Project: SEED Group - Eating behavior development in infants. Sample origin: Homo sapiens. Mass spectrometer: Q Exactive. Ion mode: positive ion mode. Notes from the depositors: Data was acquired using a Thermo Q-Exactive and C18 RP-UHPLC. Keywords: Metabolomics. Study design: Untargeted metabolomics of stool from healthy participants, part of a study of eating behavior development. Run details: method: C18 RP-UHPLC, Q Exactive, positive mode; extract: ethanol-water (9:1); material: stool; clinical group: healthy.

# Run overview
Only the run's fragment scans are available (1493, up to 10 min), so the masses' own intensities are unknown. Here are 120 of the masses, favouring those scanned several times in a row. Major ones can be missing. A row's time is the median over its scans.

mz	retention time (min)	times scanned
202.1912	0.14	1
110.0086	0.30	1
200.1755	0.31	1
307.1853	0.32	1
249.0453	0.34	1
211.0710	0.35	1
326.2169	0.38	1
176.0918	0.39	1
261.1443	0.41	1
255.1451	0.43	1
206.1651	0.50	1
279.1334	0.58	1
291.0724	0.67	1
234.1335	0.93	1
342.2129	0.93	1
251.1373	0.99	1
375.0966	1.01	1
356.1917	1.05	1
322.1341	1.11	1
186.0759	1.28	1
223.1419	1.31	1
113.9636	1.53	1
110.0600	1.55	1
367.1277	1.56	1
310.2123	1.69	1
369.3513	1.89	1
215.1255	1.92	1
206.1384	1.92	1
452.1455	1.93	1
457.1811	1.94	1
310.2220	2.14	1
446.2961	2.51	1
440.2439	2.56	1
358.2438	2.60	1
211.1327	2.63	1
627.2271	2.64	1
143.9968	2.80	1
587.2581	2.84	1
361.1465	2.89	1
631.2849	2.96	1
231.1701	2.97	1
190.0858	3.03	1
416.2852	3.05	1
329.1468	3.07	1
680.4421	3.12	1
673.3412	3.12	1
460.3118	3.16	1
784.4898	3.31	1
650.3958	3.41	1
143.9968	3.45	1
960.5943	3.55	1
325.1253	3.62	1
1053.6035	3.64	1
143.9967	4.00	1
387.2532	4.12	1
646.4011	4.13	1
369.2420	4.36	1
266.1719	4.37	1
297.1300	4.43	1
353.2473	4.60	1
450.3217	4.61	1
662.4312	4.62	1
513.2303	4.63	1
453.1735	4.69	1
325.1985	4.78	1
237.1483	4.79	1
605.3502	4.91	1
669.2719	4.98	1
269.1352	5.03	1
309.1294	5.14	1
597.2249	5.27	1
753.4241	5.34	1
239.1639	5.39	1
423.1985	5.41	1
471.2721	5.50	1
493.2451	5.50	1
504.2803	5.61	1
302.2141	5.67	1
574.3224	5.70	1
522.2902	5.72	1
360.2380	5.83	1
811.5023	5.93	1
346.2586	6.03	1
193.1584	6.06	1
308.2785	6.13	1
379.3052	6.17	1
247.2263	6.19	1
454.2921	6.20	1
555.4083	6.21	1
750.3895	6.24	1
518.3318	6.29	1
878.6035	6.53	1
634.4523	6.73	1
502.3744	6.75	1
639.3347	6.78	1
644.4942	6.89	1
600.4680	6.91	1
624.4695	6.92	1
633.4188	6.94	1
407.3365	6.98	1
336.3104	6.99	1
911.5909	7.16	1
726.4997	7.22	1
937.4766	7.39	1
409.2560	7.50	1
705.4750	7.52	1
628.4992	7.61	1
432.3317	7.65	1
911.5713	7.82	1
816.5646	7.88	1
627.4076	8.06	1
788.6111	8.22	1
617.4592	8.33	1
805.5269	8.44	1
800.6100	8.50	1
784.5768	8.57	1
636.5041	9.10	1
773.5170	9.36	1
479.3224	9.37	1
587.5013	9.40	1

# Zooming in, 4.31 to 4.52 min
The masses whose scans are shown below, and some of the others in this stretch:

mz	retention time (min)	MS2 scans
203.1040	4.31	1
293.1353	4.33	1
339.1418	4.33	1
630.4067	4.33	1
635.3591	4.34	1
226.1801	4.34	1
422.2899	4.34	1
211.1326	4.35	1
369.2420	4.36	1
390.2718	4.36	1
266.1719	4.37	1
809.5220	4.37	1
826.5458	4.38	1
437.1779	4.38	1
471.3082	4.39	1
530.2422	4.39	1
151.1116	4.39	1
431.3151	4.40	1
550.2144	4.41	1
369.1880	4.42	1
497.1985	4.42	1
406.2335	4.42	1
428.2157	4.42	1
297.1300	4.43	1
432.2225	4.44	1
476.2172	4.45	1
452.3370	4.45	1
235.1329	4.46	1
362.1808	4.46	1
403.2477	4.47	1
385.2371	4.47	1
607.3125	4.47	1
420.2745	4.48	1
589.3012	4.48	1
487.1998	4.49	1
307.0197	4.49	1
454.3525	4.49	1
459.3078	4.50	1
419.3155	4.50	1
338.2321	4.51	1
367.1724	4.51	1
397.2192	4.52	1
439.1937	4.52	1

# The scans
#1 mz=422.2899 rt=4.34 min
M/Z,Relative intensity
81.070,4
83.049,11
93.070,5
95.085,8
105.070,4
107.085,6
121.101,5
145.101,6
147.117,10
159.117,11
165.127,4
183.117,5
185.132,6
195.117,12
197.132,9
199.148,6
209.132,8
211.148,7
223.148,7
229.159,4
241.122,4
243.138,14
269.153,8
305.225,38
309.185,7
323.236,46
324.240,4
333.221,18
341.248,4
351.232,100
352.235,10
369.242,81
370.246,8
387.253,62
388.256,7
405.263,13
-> Tentatively 3a-7,12-diketo-cholanic-acid, CC(CCC(=O)O)C1CCC2C3C(=O)CC4CC(O)CCC4(C)C3CC(=O)C12C or a related isomer (C24H36O5, [M+NH4]+). (p = 0.69).
Peak assignments: 81.070 C6H9+; 83.049 C5H7O+; 93.070 C7H9+; 95.085 C7H11+; 105.070 C8H9+; 107.085 C8H11+; 121.101 C9H13+; 145.101 C11H13+; 147.117 C11H15+; 159.117 C12H15+; 165.127 C11H17O+; 183.117 C14H15+; 185.132 C14H17+; 195.117 C15H15+; 197.132 C15H17+; 199.148 C15H19+; 209.132 C16H17+; 211.148 C16H19+; 223.148 C17H19+; 229.159 C16H21O+ loss of C8H19NO4; 305.225 C23H29+; 309.185 C21H25O2+; 323.236 C23H31O+; 333.221 C24H29O+; 341.248 C23H33O2+; 351.232 C24H31O2+; 369.242 C24H33O3+ loss of 2 H2O + NH3; 387.253 C24H35O4+ loss of H2O + NH3; 405.263 C24H37O5+ loss of NH3
Structure candidates for C24H36O5 [M+NH4]+, most likely first: 3a-7,12-diketo-cholanic-acid, CC(CCC(=O)O)C1CCC2C3C(=O)CC4CC(O)CCC4(C)C3CC(=O)C12C 0.46; something else 0.54

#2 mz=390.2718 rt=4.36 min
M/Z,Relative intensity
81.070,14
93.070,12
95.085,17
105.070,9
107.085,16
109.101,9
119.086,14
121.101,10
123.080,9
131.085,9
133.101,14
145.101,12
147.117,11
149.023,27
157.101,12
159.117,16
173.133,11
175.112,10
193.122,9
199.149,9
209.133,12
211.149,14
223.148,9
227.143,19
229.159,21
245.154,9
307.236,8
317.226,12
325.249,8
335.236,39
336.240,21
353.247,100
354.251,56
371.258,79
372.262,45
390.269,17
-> Ion formula C24H37O4+; adduct and structure open. What was isolated is the M+1 isotope of that ion. (p = 0.98)

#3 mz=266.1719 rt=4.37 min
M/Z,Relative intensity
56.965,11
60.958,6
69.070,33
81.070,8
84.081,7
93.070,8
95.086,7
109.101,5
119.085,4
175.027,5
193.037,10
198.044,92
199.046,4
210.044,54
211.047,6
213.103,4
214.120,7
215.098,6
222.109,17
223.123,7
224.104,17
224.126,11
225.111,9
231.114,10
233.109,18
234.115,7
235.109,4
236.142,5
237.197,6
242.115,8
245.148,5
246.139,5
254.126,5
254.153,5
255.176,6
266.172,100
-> Neutral losses: C3H6 to 224.126. Small ions: 109.101 C8H13+, 95.086 C7H11+, 84.081 C5H10N+, 81.070 C6H9+, 69.070 C5H9+.

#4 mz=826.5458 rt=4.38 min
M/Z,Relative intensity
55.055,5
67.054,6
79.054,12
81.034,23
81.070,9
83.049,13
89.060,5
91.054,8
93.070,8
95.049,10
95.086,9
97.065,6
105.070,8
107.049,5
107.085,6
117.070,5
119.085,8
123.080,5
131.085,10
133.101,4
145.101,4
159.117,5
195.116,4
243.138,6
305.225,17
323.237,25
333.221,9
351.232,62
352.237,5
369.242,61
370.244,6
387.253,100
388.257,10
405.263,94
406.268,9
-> Elutes with scan 1, and together they fit one molecule, C24H36O5, as [M+NH4]+ there and [2M+NH4]+ here. Tentatively 3a-7,12-diketo-cholanic-acid, CC(CCC(=O)O)C1CCC2C3C(=O)CC4CC(O)CCC4(C)C3CC(=O)C12C or a related isomer (C24H36O5, [2M+NH4]+). Another ion of the same compound would help confirm this. (p = 0.65).
Peak assignments: 55.055 C4H7+; 67.054 C5H7+; 79.054 C6H7+; 81.034 C5H5O+; 81.070 C6H9+; 83.049 C5H7O+; 91.054 C7H7+; 93.070 C7H9+; 95.049 C6H7O+; 95.086 C7H11+; 97.065 C6H9O+; 105.070 C8H9+; 107.049 C7H7O+; 107.085 C8H11+; 117.070 C9H9+; 119.085 C9H11+; 123.080 C8H11O+; 131.085 C10H11+; 145.101 C11H13+; 159.117 C12H15+; 195.116 C15H15+; 243.138 C16H19O2+; 305.225 C23H29+; 323.237 C23H31O+; 333.221 C24H29O+; 351.232 C24H31O2+; 369.242 C24H33O3+; 387.253 C24H35O4+; 405.263 C24H37O5+

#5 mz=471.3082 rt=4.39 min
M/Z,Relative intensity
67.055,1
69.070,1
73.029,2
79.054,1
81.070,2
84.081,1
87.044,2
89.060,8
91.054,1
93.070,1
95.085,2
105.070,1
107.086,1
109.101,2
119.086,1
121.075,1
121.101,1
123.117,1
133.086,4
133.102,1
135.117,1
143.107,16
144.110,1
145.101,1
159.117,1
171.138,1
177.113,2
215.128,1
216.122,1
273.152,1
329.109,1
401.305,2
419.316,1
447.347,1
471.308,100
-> Ion formula probably C27H44NaO5+. Another ion of the same compound would help confirm this. (p = 0.86).
Peak assignments: 67.055 C5H7+; 69.070 C5H9+; 73.029 C3H5O2+; 79.054 C6H7+; 81.070 C6H9+; 87.044 C4H7O2+; 91.054 C7H7+; 93.070 C7H9+; 95.085 C7H11+; 105.070 C8H9+; 107.086 C8H11+; 109.101 C8H13+; 119.086 C9H11+; 121.101 C9H13+; 123.117 C9H15+; 135.117 C10H15+; 143.107 C8H15O2+; 145.101 C11H13+; 159.117 C12H15+; 171.138 C10H19O2+; 215.128 C11H19O4+; 401.305 C26H41O3+ loss of CH3NaO2; 419.316 C26H43O4+ loss of CHNaO; 471.308 C27H44NaO5+ precursor

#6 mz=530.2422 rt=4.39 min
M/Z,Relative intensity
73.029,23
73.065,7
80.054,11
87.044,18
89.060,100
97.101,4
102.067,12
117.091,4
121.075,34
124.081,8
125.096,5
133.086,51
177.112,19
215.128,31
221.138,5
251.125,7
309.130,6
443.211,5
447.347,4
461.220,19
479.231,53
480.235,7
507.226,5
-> Small ions: 89.060 C4H9O2+, 87.044 C4H7O2+, 73.065 C4H9O+, 73.029 C3H5O2+.

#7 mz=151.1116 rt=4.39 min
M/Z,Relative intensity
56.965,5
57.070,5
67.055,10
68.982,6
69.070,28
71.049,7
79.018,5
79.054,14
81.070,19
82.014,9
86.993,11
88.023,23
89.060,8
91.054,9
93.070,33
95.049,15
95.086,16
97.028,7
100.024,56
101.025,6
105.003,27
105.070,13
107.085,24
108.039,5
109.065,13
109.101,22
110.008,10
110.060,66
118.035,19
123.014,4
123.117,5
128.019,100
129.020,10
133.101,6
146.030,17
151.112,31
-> Ion formula C10H15O+; adduct and structure open. Much of the strong signal is not assigned to this ion.

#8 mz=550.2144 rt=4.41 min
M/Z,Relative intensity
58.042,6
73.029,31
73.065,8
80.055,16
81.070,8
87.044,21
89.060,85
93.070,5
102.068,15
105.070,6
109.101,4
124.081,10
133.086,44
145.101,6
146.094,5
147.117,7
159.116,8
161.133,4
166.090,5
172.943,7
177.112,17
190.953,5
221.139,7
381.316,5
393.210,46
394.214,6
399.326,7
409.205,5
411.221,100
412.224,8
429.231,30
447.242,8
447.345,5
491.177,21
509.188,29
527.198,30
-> Small ions: 159.116 C12H15+, 147.117 C11H15+, 145.101 C11H13+, 105.070 C8H9+, 89.060 C4H9O2+, 87.044 C4H7O2+, 81.070 C6H9+, 73.065 C4H9O+, 73.029 C3H5O2+.

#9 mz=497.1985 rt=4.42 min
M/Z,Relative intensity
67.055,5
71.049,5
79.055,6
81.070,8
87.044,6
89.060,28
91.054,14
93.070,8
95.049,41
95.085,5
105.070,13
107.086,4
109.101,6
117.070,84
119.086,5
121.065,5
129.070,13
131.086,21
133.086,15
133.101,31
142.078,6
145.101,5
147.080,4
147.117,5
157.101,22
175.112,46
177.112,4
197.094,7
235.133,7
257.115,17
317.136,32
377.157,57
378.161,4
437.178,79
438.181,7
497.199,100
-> Ion C22H34NaO11+, likely [M+Na]+ of C22H34O11; structure open. (p = 0.81).
Peak assignments: 67.055 C5H7+; 71.049 C4H7O+; 79.055 C6H7+; 81.070 C6H9+; 87.044 C4H7O2+; 89.060 C4H9O2+; 91.054 C7H7+; 93.070 C7H9+; 95.049 C6H7O+; 95.085 C7H11+; 105.070 C8H9+; 107.086 C8H11+; 109.101 C8H13+; 117.070 C9H9+; 119.086 C9H11+; 121.065 C8H9O+; 129.070 C10H9+; 131.086 C10H11+; 145.101 C11H13+; 147.080 C10H11O+; 147.117 C11H15+; 157.101 C12H13+; 175.112 C12H15O+; 177.112 C8H17O4+; 197.094 C12H14NaO+; 235.133 C14H19O3+; 257.115 C14H18NaO3+; 317.136 C16H22NaO5+ loss of C6H12O6; 377.157 C18H26NaO7+ loss of C4H8O4; 437.178 C20H30NaO9+ loss of C2H4O2; 497.199 C22H34NaO11+ precursor

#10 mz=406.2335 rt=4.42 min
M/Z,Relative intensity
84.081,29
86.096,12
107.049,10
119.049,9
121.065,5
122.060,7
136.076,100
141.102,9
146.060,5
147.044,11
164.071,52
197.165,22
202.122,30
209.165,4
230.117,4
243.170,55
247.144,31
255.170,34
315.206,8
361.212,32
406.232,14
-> Ion C21H32N3O5+, likely [M+H]+ of C21H31N3O5; structure open. (p = 0.85).
Peak assignments: 84.081 C5H10N+; 86.096 C5H12N+; 107.049 C7H7O+; 119.049 C8H7O+; 121.065 C8H9O+; 122.060 C7H8NO+; 136.076 C8H10NO+; 141.102 C7H13N2O+; 146.060 C9H8NO+; 147.044 C9H7O2+; 164.071 C9H10NO2+; 197.165 C11H21N2O+; 202.122 C13H16NO+; 209.165 C12H21N2O+ loss of C9H11NO4; 230.117 C14H16NO2+ loss of C7H16N2O3; 243.170 C12H23N2O3+ loss of C9H9NO2; 247.144 C14H19N2O2+ loss of C7H13NO3; 255.170 C13H23N2O3+ loss of C8H9NO2; 315.206 C19H27N2O2+ loss of C2H5NO3; 361.212 C20H29N2O4+ loss of CH3NO; 406.232 C21H32N3O5+ precursor

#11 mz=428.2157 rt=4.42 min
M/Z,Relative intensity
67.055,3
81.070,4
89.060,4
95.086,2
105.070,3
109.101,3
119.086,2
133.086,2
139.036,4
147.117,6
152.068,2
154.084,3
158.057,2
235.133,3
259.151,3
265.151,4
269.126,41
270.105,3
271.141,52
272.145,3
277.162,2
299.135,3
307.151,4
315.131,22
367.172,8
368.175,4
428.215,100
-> Elutes with scan 10, and together they fit one molecule, C21H31N3O5, as [M+H]+ there and [M+Na]+ here. That would make the ion C21H31N3NaO5+.
Peak assignments: 67.055 C5H7+; 81.070 C6H9+; 95.086 C7H11+; 105.070 C8H9+; 109.101 C8H13+; 119.086 C9H11+; 139.036 C5H8NaO3+; 147.117 C11H15+; 152.068 C6H11NNaO2+; 154.084 C6H13NNaO2+; 158.057 C8H9NNaO+; 235.133 C14H19O3+ loss of C7H12N3NaO2; 259.151 C11H24NaO5+ loss of C10H7N3; 265.151 C12H22N2NaO3+ loss of C9H9NO2; 269.126 C14H18N2NaO2+ loss of C7H13NO3; 270.105 C9H17N3NaO5+ loss of C12H14; 271.141 C14H20N2NaO2+ loss of C7H11NO3; 307.151 C15H24NaO5+ loss of C6H7N3; 315.131 C15H20N2NaO4+ loss of C6H11NO; 428.215 C21H31N3NaO5+ precursor

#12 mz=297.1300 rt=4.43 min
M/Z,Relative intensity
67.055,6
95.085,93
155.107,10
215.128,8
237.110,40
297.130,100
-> Ion C13H22NaO6+, likely [M+Na]+ of C13H22O6; structure open. (p = 0.87).
Peak assignments: 67.055 C5H7+; 95.085 C7H11+; 155.107 C9H15O2+ loss of C4H7NaO4; 215.128 C11H19O4+ loss of C2H3NaO2; 237.110 C11H18NaO4+ loss of C2H4O2; 297.130 C13H22NaO6+ precursor
Structure candidates for C13H22O6 [M+Na]+, most likely first: (3,5-diacetyloxy-2,4-dimethylpentyl) acetate, CC(=O)OCC(C)C(OC(C)=O)C(C)COC(C)=O 0.05; 2,2-bis(acetyloxymethyl)pentyl acetate, CCCC(COC(C)=O)(COC(C)=O)COC(C)=O 0.05; 4,7-diacetyloxyheptyl acetate, CC(=O)OCCCC(CCCOC(C)=O)OC(C)=O 0.04; something else 0.86

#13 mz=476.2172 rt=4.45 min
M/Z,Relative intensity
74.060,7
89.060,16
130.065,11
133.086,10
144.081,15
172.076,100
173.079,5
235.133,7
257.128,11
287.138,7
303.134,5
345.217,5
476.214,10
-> Ion formula probably C27H30N3O5+. (p = 0.66).
Peak assignments: 74.060 C3H8NO+; 130.065 C9H8N+; 144.081 C10H10N+; 172.076 C11H10NO+; 235.133 C14H19O3+; 257.128 C15H17N2O2+; 287.138 C16H19N2O3+ loss of C11H11NO2; 303.134 C16H19N2O4+ loss of C11H11NO; 476.214 C27H30N3O5+ precursor

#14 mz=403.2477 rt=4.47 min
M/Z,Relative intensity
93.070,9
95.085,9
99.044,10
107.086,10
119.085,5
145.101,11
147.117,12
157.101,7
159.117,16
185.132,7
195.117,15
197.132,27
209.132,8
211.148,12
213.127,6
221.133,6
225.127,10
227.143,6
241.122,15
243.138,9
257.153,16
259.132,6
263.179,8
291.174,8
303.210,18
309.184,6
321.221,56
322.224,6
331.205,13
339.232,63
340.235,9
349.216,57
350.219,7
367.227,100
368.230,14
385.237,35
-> Level 2: Dehydrocholic acid | C24H34O5 | [M+H]+ | CC(CCC(=O)O)C1CCC2C3C(=O)CC4CC(=O)CCC4(C)C3CC(=O)C12C.
Peak assignments: 93.070 C7H9+; 95.085 C7H11+; 99.044 C5H7O2+; 107.086 C8H11+; 119.085 C9H11+; 145.101 C11H13+; 147.117 C11H15+; 157.101 C12H13+; 159.117 C12H15+; 185.132 C14H17+; 195.117 C15H15+; 197.132 C15H17+; 209.132 C16H17+ loss of C8H18O5; 211.148 C16H19+ loss of C8H16O5; 213.127 C15H17O+ loss of C9H18O4; 221.133 C17H17+; 225.127 C16H17O+ loss of C8H18O4; 227.143 C16H19O+ loss of C8H16O4; 241.122 C16H17O2+ loss of C8H18O3; 243.138 C16H19O2+ loss of C8H16O3; 257.153 C17H21O2+ loss of C7H14O3; 291.174 C21H23O+; 303.210 C23H27+; 309.184 C21H25O2+; 321.221 C23H29O+; 331.205 C24H27O+; 339.232 C23H31O2+ loss of CH2O2 + H2O; 349.216 C24H29O2+ loss of 3 H2O; 367.227 C24H31O3+ loss of 2 H2O; 385.237 C24H33O4+ loss of H2O

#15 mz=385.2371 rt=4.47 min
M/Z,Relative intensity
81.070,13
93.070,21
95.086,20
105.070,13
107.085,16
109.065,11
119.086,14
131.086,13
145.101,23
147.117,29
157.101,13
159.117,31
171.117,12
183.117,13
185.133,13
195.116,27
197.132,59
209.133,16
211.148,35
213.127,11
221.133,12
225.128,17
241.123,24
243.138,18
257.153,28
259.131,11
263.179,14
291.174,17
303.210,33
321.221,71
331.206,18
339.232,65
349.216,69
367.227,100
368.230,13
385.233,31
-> Comes out with scan 14, and together they fit one molecule, C24H34O5, as [M+H]+ there and [M+H-H2O]+ here. That would make the ion C24H33O4+.
Peak assignments: 81.070 C6H9+; 93.070 C7H9+; 95.086 C7H11+; 105.070 C8H9+; 107.085 C8H11+; 109.065 C7H9O+; 119.086 C9H11+; 131.086 C10H11+; 145.101 C11H13+; 147.117 C11H15+; 157.101 C12H13+; 159.117 C12H15+; 171.117 C13H15+; 183.117 C14H15+; 185.133 C14H17+; 195.116 C15H15+ loss of C9H18O4; 197.132 C15H17+ loss of C9H16O4; 209.133 C16H17+ loss of C8H16O4; 211.148 C16H19+ loss of C8H14O4; 213.127 C15H17O+ loss of C9H16O3; 221.133 C17H17+ loss of C7H16O4; 225.128 C16H17O+ loss of C8H16O3; 241.123 C16H17O2+ loss of C8H16O2; 243.138 C16H19O2+ loss of C8H14O2; 257.153 C17H21O2+ loss of C7H12O2; 263.179 C20H23+ loss of C4H10O4; 291.174 C21H23O+; 303.210 C23H27+; 321.221 C23H29O+ loss of CH2O2 + H2O; 331.206 C24H27O+ loss of 3 H2O; 339.232 C23H31O2+ loss of CH2O2; 349.216 C24H29O2+ loss of 2 H2O; 367.227 C24H31O3+ loss of H2O; 385.233 C24H33O4+ precursor

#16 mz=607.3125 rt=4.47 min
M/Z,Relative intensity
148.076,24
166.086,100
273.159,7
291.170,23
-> Ion formula probably C33H43N4O7+. (p = 0.88). Class: Tetrapyrroles and derivatives.
Peak assignments: 148.076 C9H10NO+; 166.086 C9H12NO2+; 273.159 C16H21N2O2+; 291.170 C16H23N2O3+

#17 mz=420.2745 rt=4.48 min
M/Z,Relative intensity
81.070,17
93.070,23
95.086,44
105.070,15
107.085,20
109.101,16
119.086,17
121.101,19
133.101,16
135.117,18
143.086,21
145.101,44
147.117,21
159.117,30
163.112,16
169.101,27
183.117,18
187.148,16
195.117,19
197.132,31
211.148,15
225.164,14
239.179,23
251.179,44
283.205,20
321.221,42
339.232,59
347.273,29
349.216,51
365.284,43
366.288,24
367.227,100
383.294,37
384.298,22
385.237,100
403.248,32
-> Elutes with scan 14, and the two masses fit one molecule, C24H34O5, as [M+H]+ there and [M+NH4]+ here. Formula C24H34O5, ion [M+NH4]+. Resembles Dehydrocholic acid (CC(CCC(=O)O)C1CCC2C3C(=O)CC4CC(=O)CCC4(C)C3CC(=O)C12C) but not peak for peak; possibly an isomer.
Peak assignments: 93.070 C7H9+; 95.086 C7H11+; 105.070 C8H9+; 107.085 C8H11+; 119.086 C9H11+; 145.101 C11H13+; 147.117 C11H15+; 159.117 C12H15+; 169.101 C13H13+; 183.117 C14H15+; 195.117 C15H15+; 197.132 C15H17+; 211.148 C16H19+; 321.221 C23H29O+; 339.232 C23H31O2+; 349.216 C24H29O2+; 367.227 C24H31O3+ loss of 2 H2O + NH3; 385.237 C24H33O4+ loss of H2O + NH3; 403.248 C24H35O5+ loss of NH3

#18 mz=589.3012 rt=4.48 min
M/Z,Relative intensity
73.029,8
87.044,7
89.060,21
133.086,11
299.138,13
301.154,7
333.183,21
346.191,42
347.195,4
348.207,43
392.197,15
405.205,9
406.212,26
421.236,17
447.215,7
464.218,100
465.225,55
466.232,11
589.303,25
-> Ion C33H41N4O6+, likely [M+H]+ of C33H40N4O6; structure open. (p = 0.75).
Peak assignments: 73.029 C3H5O2+; 87.044 C4H7O2+; 299.138 C17H19N2O3+; 301.154 C17H21N2O3+; 333.183 C21H23N3O+•; 346.191 C22H24N3O+; 348.207 C22H26N3O+; 392.197 C23H26N3O3+ loss of C10H15NO3; 406.212 C24H28N3O3+ loss of C9H13NO3; 464.218 C26H30N3O5+ loss of C7H11NO; 465.225 C26H31N3O5+•; 589.303 C33H41N4O6+ precursor
Structure candidates for C33H40N4O6 [M+H]+, most likely first: CC=C1C(=CC2=NC(=Cc3[nH]c(CC4NC(=O)C(CC)=C4C)c(C)c3CCC(=O)O)C(CCC(=O)O)=C2C)NC(=O)C1C (in silico) 0.10; something else 0.90

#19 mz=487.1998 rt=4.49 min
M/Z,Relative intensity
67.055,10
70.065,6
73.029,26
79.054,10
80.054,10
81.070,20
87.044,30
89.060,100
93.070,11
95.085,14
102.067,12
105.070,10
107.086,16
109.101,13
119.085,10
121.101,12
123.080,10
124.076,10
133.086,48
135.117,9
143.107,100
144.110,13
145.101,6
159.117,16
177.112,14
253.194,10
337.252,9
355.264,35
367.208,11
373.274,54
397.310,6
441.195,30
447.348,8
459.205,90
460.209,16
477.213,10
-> Neutral losses: CO to 459.205, CH2O2 to 441.195. Small ions: 159.117 C12H15+, 145.101 C11H13+, 143.107 C8H15O2+, 135.117 C10H15+, 124.076 C7H10NO+, 121.101 C9H13+, 119.085 C9H11+, 109.101 C8H13+, 107.086 C8H11+, 105.070 C8H9+, 95.085 C7H11+, 93.070 C7H9+, 89.060 C4H9O2+, 87.044 C4H7O2+, 81.070 C6H9+, 79.054 C6H7+, 73.029 C3H5O2+, 70.065 C4H8N+, 67.055 C5H7+. Candidate ion formulas, none certain: C23H35O9S+, score 0.25; C24H31N4O5S+, score 0.15.

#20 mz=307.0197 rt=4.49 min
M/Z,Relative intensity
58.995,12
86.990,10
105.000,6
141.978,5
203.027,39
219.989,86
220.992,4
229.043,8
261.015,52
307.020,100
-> [M+H]+ of C13H10N2O3S2; best candidate, uncertain: O=C(O)C1CSC(c2csc(-c3ccccc3O)n2)=N1. (p = 0.54).
Peak assignments: 58.995 C2H3S+; 86.990 C3H3OS+; 105.000 C3H5O2S+; 141.978 C5H4NS2+ loss of C8H7NO3; 203.027 C10H7N2OS+ loss of C3H4O2S; 219.989 C10H6NOS2+ loss of C3H5NO2; 229.043 C12H9N2OS+ loss of CH2O2S; 261.015 C12H9N2OS2+ loss of CH2O2; 307.020 C13H11N2O3S2+ precursor
Structure candidates for C13H10N2O3S2 [M+H]+, most likely first: O=C(O)C1CSC(c2csc(-c3ccccc3O)n2)=N1 0.54; C=COc1ccc2nc(C3=NC(C(=O)O)CS3)sc2c1 0.06; O=C(O)C1CSC(C=Cc2nc3ccc(O)cc3s2)=N1 0.03; something else 0.37

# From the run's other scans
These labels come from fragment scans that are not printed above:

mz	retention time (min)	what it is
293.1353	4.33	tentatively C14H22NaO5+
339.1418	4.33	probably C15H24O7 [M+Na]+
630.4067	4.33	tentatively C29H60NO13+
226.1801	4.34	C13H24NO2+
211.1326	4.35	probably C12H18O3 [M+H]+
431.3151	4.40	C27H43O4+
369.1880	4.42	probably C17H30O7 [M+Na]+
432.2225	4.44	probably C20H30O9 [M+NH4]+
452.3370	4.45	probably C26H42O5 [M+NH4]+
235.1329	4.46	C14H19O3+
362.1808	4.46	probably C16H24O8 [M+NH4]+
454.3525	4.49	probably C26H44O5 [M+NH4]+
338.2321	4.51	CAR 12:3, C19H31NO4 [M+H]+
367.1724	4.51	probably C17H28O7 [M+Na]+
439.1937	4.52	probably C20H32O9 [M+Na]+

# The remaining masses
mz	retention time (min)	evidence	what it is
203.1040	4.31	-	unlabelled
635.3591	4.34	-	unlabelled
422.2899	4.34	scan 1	tentatively 3a-7,12-diketo-cholanic-acid or an isomer, C24H36O5 [M+NH4]+
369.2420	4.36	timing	probably [M+H-2H2O]+ of the molecule that gives 422.2899 (tentatively 3a-7,12-diketo-cholanic-acid or an isomer)
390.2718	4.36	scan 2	perhaps an isotope peak of C24H37O4+
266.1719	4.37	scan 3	unlabelled
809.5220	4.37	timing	probably [2M+H]+ of the molecule that gives 422.2899 (tentatively 3a-7,12-diketo-cholanic-acid or an isomer)
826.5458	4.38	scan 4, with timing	probably [2M+NH4]+ of the molecule that gives 422.2899 (tentatively 3a-7,12-diketo-cholanic-acid or an isomer)
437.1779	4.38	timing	probably [M+Na]+ of the molecule that gives 432.2225 (C20H30O9)
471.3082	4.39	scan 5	tentatively C27H44NaO5+
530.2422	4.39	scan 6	unlabelled
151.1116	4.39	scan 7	probably C10H15O+ (the spectrum may be mixed)
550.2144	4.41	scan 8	unlabelled
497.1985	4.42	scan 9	probably C22H34O11 [M+Na]+
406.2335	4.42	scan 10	probably C21H31N3O5 [M+H]+
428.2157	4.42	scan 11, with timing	probably [M+Na]+ of the molecule that gives 406.2335 (C21H31N3O5)
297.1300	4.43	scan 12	probably C13H22O6 [M+Na]+
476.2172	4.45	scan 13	tentatively C27H30N3O5+
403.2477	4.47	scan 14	putatively Dehydrocholic acid, C24H34O5 [M+H]+
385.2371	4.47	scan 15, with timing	probably [M+H-H2O]+ of the molecule that gives 403.2477 (putatively Dehydrocholic acid)
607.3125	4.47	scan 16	tentatively C33H43N4O7+
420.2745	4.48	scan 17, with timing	probably [M+NH4]+ of the molecule that gives 403.2477 (putatively Dehydrocholic acid)
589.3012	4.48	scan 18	probably C33H40N4O6 [M+H]+
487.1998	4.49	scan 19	unlabelled
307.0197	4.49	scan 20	tentatively O=C(O)C1CSC(c2csc(-c3ccccc3O)n2)=N1, C13H10N2O3S2 [M+H]+
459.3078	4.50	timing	probably [M+Na]+ of the molecule that gives 454.3525 (C26H44O5)
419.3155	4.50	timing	probably [M+H-H2O]+ of the molecule that gives 454.3525 (C26H44O5)
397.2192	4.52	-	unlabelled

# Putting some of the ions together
- At 4.34 min, 4 masses probably come from one molecule, tentatively 3a-7,12-diketo-cholanic-acid or an isomer (C24H36O5): 422.2899 [M+NH4]+, 369.2420 [M+H-2H2O]+, 809.5220 [2M+H]+ and 826.5458 [2M+NH4]+.
- At 4.42 min, 2 masses probably come from one molecule, C21H31N3O5: 406.2335 [M+H]+ and 428.2157 [M+Na]+.
- At 4.44 min, 2 masses probably come from one molecule, C20H30O9: 432.2225 [M+NH4]+ and 437.1779 [M+Na]+.
- At 4.47 min, 3 masses probably come from one molecule, putatively Dehydrocholic acid (C24H34O5): 403.2477 [M+H]+, 420.2745 [M+NH4]+ and 385.2371 [M+H-H2O]+.
- At 4.49 min, 3 masses probably come from one molecule, C26H44O5: 454.3525 [M+NH4]+, 459.3078 [M+Na]+ and 419.3155 [M+H-H2O]+.